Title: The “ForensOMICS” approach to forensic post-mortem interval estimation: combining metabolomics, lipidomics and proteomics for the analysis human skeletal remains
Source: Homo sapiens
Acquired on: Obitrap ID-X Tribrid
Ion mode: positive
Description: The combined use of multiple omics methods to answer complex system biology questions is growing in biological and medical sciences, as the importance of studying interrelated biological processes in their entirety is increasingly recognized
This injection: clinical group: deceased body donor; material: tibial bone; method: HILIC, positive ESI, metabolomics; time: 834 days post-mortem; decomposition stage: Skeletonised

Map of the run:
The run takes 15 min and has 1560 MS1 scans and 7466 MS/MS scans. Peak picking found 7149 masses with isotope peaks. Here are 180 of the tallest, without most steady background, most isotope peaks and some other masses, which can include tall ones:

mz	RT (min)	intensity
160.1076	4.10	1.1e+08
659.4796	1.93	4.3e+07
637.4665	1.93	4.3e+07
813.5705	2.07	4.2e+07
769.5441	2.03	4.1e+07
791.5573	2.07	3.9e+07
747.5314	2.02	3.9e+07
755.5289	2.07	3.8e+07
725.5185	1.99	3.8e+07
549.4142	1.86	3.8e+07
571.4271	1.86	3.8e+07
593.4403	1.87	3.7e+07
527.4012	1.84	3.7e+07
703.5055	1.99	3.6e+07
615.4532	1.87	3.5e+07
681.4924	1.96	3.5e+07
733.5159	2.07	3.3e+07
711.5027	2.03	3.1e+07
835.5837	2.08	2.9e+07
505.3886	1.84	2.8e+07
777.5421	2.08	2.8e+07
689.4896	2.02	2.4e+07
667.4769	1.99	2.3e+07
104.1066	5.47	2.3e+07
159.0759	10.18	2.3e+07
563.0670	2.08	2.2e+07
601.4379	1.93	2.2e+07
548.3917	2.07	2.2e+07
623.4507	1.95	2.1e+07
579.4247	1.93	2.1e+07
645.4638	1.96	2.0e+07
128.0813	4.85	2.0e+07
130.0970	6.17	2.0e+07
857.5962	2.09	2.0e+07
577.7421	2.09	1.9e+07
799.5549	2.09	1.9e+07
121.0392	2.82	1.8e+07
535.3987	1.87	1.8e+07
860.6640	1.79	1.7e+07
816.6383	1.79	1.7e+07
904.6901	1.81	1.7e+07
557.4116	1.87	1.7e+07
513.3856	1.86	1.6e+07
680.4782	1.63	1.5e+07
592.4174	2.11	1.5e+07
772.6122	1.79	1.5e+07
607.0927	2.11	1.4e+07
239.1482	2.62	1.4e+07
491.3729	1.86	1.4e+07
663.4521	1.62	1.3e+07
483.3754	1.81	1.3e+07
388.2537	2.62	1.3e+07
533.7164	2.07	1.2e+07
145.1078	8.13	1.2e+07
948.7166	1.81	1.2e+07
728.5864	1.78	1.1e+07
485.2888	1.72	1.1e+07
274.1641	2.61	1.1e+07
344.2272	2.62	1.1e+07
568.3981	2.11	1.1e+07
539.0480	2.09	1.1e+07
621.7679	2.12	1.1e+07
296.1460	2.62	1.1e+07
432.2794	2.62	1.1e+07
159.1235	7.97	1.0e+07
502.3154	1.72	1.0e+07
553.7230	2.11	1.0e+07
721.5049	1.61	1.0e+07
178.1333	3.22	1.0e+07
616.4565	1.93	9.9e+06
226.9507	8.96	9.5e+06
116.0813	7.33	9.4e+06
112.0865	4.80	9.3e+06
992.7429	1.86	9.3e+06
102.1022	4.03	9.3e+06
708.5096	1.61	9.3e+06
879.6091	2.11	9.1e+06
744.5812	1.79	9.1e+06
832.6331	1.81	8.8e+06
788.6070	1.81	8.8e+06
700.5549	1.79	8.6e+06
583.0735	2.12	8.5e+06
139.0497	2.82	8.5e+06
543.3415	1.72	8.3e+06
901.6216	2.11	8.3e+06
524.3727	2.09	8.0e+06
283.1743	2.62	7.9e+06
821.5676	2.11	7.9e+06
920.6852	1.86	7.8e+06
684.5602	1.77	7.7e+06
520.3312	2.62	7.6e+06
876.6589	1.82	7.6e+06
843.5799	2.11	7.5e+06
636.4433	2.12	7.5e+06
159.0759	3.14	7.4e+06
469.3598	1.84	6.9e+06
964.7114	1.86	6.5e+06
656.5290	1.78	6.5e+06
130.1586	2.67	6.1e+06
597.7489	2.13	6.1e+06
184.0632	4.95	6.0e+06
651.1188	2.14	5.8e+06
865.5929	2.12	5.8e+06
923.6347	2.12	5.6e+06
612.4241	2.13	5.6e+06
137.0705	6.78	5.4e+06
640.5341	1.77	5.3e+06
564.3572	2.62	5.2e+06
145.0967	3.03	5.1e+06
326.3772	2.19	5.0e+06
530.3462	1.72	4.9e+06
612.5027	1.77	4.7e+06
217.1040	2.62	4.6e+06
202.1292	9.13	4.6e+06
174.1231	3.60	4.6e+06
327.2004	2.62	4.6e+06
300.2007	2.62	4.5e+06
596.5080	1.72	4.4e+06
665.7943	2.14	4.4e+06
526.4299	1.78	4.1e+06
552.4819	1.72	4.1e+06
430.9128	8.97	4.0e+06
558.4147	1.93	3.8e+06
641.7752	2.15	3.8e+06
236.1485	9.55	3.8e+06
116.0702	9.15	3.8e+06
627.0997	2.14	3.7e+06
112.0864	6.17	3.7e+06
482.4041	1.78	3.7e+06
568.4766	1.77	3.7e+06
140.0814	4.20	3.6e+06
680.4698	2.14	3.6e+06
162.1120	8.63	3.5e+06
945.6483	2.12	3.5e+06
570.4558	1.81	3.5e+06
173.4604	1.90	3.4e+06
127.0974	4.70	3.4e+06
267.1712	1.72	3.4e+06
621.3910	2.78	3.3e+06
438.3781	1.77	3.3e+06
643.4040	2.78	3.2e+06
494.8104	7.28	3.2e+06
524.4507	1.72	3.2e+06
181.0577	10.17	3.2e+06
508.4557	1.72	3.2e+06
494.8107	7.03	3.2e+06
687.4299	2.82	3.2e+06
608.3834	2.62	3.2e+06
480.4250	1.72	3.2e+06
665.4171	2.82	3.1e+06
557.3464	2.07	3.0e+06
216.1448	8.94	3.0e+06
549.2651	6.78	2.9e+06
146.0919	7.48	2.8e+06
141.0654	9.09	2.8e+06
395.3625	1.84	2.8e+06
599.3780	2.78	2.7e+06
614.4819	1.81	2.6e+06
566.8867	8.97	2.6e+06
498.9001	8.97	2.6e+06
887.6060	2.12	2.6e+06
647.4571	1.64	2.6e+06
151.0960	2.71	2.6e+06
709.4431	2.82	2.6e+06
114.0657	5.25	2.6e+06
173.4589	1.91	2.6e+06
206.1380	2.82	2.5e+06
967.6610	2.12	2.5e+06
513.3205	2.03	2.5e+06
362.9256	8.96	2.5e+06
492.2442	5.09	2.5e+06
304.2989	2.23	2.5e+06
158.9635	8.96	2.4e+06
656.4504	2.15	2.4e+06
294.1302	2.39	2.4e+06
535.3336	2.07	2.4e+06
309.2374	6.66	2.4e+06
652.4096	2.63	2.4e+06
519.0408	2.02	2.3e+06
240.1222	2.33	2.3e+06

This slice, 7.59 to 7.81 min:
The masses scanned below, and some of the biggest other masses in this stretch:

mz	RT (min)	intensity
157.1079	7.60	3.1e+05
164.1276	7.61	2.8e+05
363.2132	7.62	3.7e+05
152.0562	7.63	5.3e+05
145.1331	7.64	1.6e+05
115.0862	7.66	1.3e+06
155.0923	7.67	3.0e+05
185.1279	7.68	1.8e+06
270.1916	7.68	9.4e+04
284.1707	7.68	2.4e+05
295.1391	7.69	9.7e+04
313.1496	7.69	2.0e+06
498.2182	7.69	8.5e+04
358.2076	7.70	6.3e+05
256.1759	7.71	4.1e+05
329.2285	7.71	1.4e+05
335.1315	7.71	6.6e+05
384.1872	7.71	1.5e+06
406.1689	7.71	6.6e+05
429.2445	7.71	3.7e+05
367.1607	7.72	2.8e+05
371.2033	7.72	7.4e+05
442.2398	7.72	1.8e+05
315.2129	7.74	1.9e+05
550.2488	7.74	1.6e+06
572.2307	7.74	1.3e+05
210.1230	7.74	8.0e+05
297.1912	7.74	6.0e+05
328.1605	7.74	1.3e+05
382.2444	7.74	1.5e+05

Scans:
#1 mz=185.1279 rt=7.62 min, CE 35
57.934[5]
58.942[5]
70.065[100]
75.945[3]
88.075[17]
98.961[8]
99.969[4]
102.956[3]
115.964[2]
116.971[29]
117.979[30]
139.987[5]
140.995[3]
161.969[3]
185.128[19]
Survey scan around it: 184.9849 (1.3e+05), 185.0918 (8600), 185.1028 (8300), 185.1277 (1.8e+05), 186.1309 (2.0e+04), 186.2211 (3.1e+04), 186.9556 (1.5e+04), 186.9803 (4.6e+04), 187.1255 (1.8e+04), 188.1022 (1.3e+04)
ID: Likely formula C9H16N2O2 ([M+H]+, ion C9H17N2O2+). (p = 0.95).
Assigned peaks: 185.128 C9H17N2O2+ (precursor); 88.075 C4H10NO+ (loss of C5H7NO); 70.065 C4H8N+
Possible structures for C9H16N2O2 [M+H]+ (probability): morpholin-4-yl(pyrrolidin-2-yl)methanone, O=C(C1CCCN1)N1CCOCC1: 28%; something else: 72%

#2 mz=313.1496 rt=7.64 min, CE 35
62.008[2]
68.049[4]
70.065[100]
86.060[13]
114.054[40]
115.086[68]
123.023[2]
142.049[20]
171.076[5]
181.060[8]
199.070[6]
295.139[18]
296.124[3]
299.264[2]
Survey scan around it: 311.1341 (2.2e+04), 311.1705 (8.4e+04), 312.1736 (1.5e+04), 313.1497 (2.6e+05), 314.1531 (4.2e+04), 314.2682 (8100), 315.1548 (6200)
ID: Composition C13H21N4O5+; not identified further. (p = 1.00).
Assigned peaks: 295.139 C13H19N4O4+ (loss of H2O); 199.070 C8H11N2O4+; 181.060 C8H9N2O3+; 171.076 C7H11N2O3+; 142.049 C6H8NO3+; 115.086 C5H11N2O+; 114.054 C5H8NO2+; 86.060 C4H8NO+; 70.065 C4H8N+; 68.049 C4H6N+

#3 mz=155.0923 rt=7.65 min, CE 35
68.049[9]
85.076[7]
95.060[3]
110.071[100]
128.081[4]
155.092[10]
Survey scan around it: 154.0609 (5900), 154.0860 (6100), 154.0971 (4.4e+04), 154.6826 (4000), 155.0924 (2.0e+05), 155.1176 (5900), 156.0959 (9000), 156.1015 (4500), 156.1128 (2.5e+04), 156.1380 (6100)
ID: Composition C6H11N4O+; not identified further. (p = 1.00).
Assigned peaks: 155.092 C6H11N4O+ (precursor); 128.081 C5H10N3O+ (loss of HCN); 110.071 C5H8N3+ (loss of CH3NO); 85.076 C4H9N2+ (loss of C2H2N2O); 68.049 C4H6N+ (loss of C2H5N3O)

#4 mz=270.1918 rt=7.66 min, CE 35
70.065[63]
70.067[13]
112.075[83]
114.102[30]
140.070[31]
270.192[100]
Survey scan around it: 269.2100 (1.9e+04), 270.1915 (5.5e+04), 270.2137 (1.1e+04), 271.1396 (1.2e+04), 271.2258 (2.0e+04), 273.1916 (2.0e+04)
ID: Likely formula C12H23N5O2 ([M+H]+, ion C12H24N5O2+). (p = 0.99).
Assigned peaks: 270.192 C12H24N5O2+ (precursor); 140.070 C7H10NO2+; 114.102 C5H12N3+; 112.075 C6H10NO+; 70.065 C4H8N+
Possible structures for C12H23N5O2 [M+H]+ (probability): CC(=O)N1CCCC1C(=O)NCCCCNC(=N)N (in silico): 14%; something else: 86%

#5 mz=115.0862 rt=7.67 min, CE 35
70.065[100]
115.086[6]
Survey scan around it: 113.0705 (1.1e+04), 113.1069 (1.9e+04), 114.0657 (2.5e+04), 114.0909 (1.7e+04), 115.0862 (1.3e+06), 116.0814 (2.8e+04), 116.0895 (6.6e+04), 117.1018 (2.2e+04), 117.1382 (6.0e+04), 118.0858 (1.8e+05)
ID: Likely formula C5H10N2O ([M+H]+, ion C5H11N2O+). This scan alone may not settle the call. (p = 0.73).
Assigned peaks: 115.086 C5H11N2O+ (precursor); 70.065 C4H8N+ (loss of CH3NO)
Possible structures for C5H10N2O [M+H]+ (probability): prolinamide, NC(=O)C1CCCN1: 26%; 3-aminopiperidin-2-one, NC1CCCNC1=O: 3%; something else: 71%

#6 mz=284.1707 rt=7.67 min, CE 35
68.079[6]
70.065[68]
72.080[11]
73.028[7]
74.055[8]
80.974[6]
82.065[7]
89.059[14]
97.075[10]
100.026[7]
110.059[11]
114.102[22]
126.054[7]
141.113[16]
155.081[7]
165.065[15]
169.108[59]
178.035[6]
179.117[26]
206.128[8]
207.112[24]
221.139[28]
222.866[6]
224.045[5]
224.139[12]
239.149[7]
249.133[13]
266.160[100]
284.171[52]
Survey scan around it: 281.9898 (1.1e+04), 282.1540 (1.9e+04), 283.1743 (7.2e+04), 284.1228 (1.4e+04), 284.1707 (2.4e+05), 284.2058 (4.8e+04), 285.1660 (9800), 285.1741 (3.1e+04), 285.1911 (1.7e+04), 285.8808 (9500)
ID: Likely formula C12H21N5O3 ([M+H]+, ion C12H22N5O3+). (p = 0.75).
Assigned peaks: 284.171 C12H22N5O3+ (precursor); 266.160 C12H20N5O2+ (loss of H2O); 249.133 C12H17N4O2+ (loss of H2O + NH3); 239.149 C11H19N4O2+ (loss of CH3NO); 207.112 C11H15N2O2+ (loss of CH7N3O); 206.128 C11H16N3O+ (loss of CH6N2O2); 179.117 C10H15N2O+; 169.108 C7H13N4O+; 165.065 C8H9N2O2+; 155.081 C7H11N2O2+; 141.113 C6H13N4+; 126.054 C6H8NO2+; 114.102 C5H12N3+; 110.059 C6H8NO+; 97.075 C5H9N2+; 82.065 C5H8N+; 73.028 C3H5O2+; 72.080 C4H10N+; 70.065 C4H8N+
Possible structures for C12H21N5O3 [M+H]+ (probability): NC(N)=NCCCC(C=O)NC(=O)C1CCCN1C=O: 18%; something else: 82%

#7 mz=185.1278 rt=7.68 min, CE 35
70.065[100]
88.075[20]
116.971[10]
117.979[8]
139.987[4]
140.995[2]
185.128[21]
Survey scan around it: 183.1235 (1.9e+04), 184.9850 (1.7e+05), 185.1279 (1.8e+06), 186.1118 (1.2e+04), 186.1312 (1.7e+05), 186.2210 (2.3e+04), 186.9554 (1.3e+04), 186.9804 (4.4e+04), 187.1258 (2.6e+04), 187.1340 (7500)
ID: Likely formula C9H16N2O2 ([M+H]+, ion C9H17N2O2+). (p = 0.94). Likely class: Carboxylic acids and derivatives.
Assigned peaks: 185.128 C9H17N2O2+ (precursor); 88.075 C4H10NO+ (loss of C5H7NO); 70.065 C4H8N+
Possible structures for C9H16N2O2 [M+H]+ (probability): morpholin-4-yl(pyrrolidin-2-yl)methanone, O=C(C1CCCN1)N1CCOCC1: 28%; something else: 72%

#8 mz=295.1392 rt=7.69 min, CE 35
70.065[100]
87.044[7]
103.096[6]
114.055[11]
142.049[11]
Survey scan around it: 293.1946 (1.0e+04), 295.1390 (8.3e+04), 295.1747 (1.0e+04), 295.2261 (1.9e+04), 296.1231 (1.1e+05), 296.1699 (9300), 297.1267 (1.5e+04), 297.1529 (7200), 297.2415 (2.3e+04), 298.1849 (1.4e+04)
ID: Elutes with scan 2, and together they fit one molecule, C13H20N4O5, as [M+H]+ there and [M+H-H2O]+ here. So this ion is probably C13H19N4O4+.
Assigned peaks: 142.049 C6H8NO3+; 114.055 C5H8NO2+; 87.044 C4H7O2+; 70.065 C4H8N+

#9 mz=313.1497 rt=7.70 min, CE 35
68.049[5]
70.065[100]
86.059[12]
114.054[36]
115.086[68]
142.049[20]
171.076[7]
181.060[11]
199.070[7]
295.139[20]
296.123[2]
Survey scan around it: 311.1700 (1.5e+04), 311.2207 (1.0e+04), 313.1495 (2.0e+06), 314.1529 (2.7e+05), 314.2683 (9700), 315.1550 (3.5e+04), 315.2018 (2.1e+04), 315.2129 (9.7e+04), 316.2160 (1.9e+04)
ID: Composition C13H21N4O5+; not identified further. (p = 1.00).
Assigned peaks: 295.139 C13H19N4O4+ (loss of H2O); 199.070 C8H11N2O4+; 181.060 C8H9N2O3+; 171.076 C7H11N2O3+; 142.049 C6H8NO3+; 115.086 C5H11N2O+; 114.054 C5H8NO2+; 86.059 C4H8NO+; 70.065 C4H8N+; 68.049 C4H6N+

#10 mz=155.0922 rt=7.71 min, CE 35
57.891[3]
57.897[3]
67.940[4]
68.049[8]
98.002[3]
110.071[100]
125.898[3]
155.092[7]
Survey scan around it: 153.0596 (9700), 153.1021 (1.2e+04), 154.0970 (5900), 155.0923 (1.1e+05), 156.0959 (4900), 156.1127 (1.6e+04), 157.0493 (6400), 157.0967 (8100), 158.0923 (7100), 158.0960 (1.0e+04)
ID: Composition C6H11N4O+; not identified further. (p = 0.97).
Assigned peaks: 155.092 C6H11N4O+ (precursor); 110.071 C5H8N3+ (loss of CH3NO); 68.049 C4H6N+ (loss of C2H5N3O)

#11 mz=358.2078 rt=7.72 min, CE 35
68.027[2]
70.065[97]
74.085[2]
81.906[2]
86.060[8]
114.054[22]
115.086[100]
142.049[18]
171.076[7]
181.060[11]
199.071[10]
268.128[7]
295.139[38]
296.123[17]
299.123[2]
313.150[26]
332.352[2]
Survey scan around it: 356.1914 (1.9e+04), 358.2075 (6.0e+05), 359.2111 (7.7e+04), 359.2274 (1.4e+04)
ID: Best ion formula, uncertain: C15H28N5O5+. This scan alone may not settle the call. (p = 0.70).
Assigned peaks: 313.150 C13H21N4O5+ (loss of C2H7N); 295.139 C13H19N4O4+; 268.128 C12H18N3O4+ (loss of C3H10N2O); 199.071 C8H11N2O4+; 181.060 C8H9N2O3+; 171.076 C7H11N2O3+; 142.049 C6H8NO3+; 115.086 C5H11N2O+; 114.054 C5H8NO2+; 86.060 C4H8NO+; 70.065 C4H8N+

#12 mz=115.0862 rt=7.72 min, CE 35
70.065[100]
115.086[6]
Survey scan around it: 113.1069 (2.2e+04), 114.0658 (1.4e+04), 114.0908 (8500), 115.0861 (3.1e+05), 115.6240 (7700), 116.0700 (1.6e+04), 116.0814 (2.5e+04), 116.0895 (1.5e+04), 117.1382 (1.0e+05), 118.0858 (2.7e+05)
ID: Likely formula C5H10N2O ([M+H]+, ion C5H11N2O+). This scan alone may not settle the call. (p = 0.78).
Assigned peaks: 115.086 C5H11N2O+ (precursor); 70.065 C4H8N+ (loss of CH3NO)
Possible structures for C5H10N2O [M+H]+ (probability): prolinamide, NC(=O)C1CCCN1: 29%; 3-aminopiperidin-2-one, NC1CCCNC1=O: 3%; something else: 68%

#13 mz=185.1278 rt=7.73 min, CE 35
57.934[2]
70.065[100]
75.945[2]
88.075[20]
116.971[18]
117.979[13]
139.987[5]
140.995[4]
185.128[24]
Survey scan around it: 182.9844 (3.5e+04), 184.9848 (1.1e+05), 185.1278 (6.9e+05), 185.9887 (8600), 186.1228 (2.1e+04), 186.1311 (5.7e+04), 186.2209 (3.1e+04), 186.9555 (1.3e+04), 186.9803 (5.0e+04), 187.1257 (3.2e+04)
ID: Likely formula C9H16N2O2 ([M+H]+, ion C9H17N2O2+). (p = 0.95).
Assigned peaks: 185.128 C9H17N2O2+ (precursor); 88.075 C4H10NO+ (loss of C5H7NO); 70.065 C4H8N+
Possible structures for C9H16N2O2 [M+H]+ (probability): morpholin-4-yl(pyrrolidin-2-yl)methanone, O=C(C1CCCN1)N1CCOCC1: 28%; something else: 72%

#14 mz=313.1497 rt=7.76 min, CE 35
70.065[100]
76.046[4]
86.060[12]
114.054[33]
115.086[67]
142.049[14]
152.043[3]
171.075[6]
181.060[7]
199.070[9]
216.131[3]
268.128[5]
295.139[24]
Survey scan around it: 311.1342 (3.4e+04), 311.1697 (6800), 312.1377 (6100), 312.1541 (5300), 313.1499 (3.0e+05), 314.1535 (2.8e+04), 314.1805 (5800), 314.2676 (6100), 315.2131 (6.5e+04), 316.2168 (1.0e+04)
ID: Composition C13H21N4O5+; not identified further. (p = 1.00).
Assigned peaks: 295.139 C13H19N4O4+ (loss of H2O); 268.128 C12H18N3O4+ (loss of CH3NO); 199.070 C8H11N2O4+; 181.060 C8H9N2O3+; 171.075 C7H11N2O3+; 142.049 C6H8NO3+; 115.086 C5H11N2O+; 114.054 C5H8NO2+; 86.060 C4H8NO+; 70.065 C4H8N+

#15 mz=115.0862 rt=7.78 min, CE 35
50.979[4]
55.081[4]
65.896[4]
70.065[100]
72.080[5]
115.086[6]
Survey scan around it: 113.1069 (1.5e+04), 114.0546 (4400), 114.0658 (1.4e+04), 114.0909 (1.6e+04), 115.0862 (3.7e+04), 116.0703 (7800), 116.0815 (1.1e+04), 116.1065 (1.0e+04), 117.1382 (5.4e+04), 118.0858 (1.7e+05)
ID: Composition C5H11N2O+; not identified further. May be an in-source fragment. (p = 1.00).
Assigned peaks: 115.086 C5H11N2O+ (precursor); 72.080 C4H10N+ (loss of HNCO); 70.065 C4H8N+ (loss of CH3NO)

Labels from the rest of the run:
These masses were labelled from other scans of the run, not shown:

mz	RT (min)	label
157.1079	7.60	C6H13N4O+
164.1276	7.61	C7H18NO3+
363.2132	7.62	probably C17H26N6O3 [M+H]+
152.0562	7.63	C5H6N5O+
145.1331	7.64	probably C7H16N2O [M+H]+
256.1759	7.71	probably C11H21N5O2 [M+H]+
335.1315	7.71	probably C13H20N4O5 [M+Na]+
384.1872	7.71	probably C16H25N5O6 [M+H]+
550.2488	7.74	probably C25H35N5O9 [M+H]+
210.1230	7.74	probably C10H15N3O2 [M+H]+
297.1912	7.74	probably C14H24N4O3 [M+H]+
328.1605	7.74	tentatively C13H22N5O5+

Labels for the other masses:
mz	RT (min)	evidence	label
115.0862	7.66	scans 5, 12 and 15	probably C5H10N2O [M+H]+
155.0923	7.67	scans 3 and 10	C6H11N4O+
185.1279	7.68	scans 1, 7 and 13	probably C9H16N2O2 [M+H]+
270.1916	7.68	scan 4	probably C12H23N5O2 [M+H]+
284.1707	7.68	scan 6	probably C12H21N5O3 [M+H]+
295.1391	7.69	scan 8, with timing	C13H19N4O4+, probably an in-source fragment of the molecule that gives 358.2076 (tentatively C15H28N5O5+)
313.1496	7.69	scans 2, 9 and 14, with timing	probably [M+H]+ of the molecule that gives 335.1315 (C13H20N4O5)
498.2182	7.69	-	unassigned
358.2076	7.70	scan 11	tentatively C15H28N5O5+
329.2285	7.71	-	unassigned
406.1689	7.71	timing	probably [M+Na]+ of the molecule that gives 384.1872 (C16H25N5O6)
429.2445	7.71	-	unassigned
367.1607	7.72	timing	probably [M+H-NH3]+ of the molecule that gives 384.1872 (C16H25N5O6)
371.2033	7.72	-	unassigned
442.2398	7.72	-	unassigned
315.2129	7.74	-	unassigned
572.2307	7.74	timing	probably [M+Na]+ of the molecule that gives 550.2488 (C25H35N5O9)
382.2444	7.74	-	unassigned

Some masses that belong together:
- At 7.71 min, 3 masses probably come from one molecule, C16H25N5O6: 384.1872 [M+H]+, 406.1689 [M+Na]+ and 367.1607 [M+H-NH3]+.
- At 7.71 min, 2 masses probably come from one molecule, C13H20N4O5: 335.1315 [M+Na]+ and 313.1496 [M+H]+.
- At 7.74 min, 2 masses probably come from one molecule, C25H35N5O9: 550.2488 [M+H]+ and 572.2307 [M+Na]+.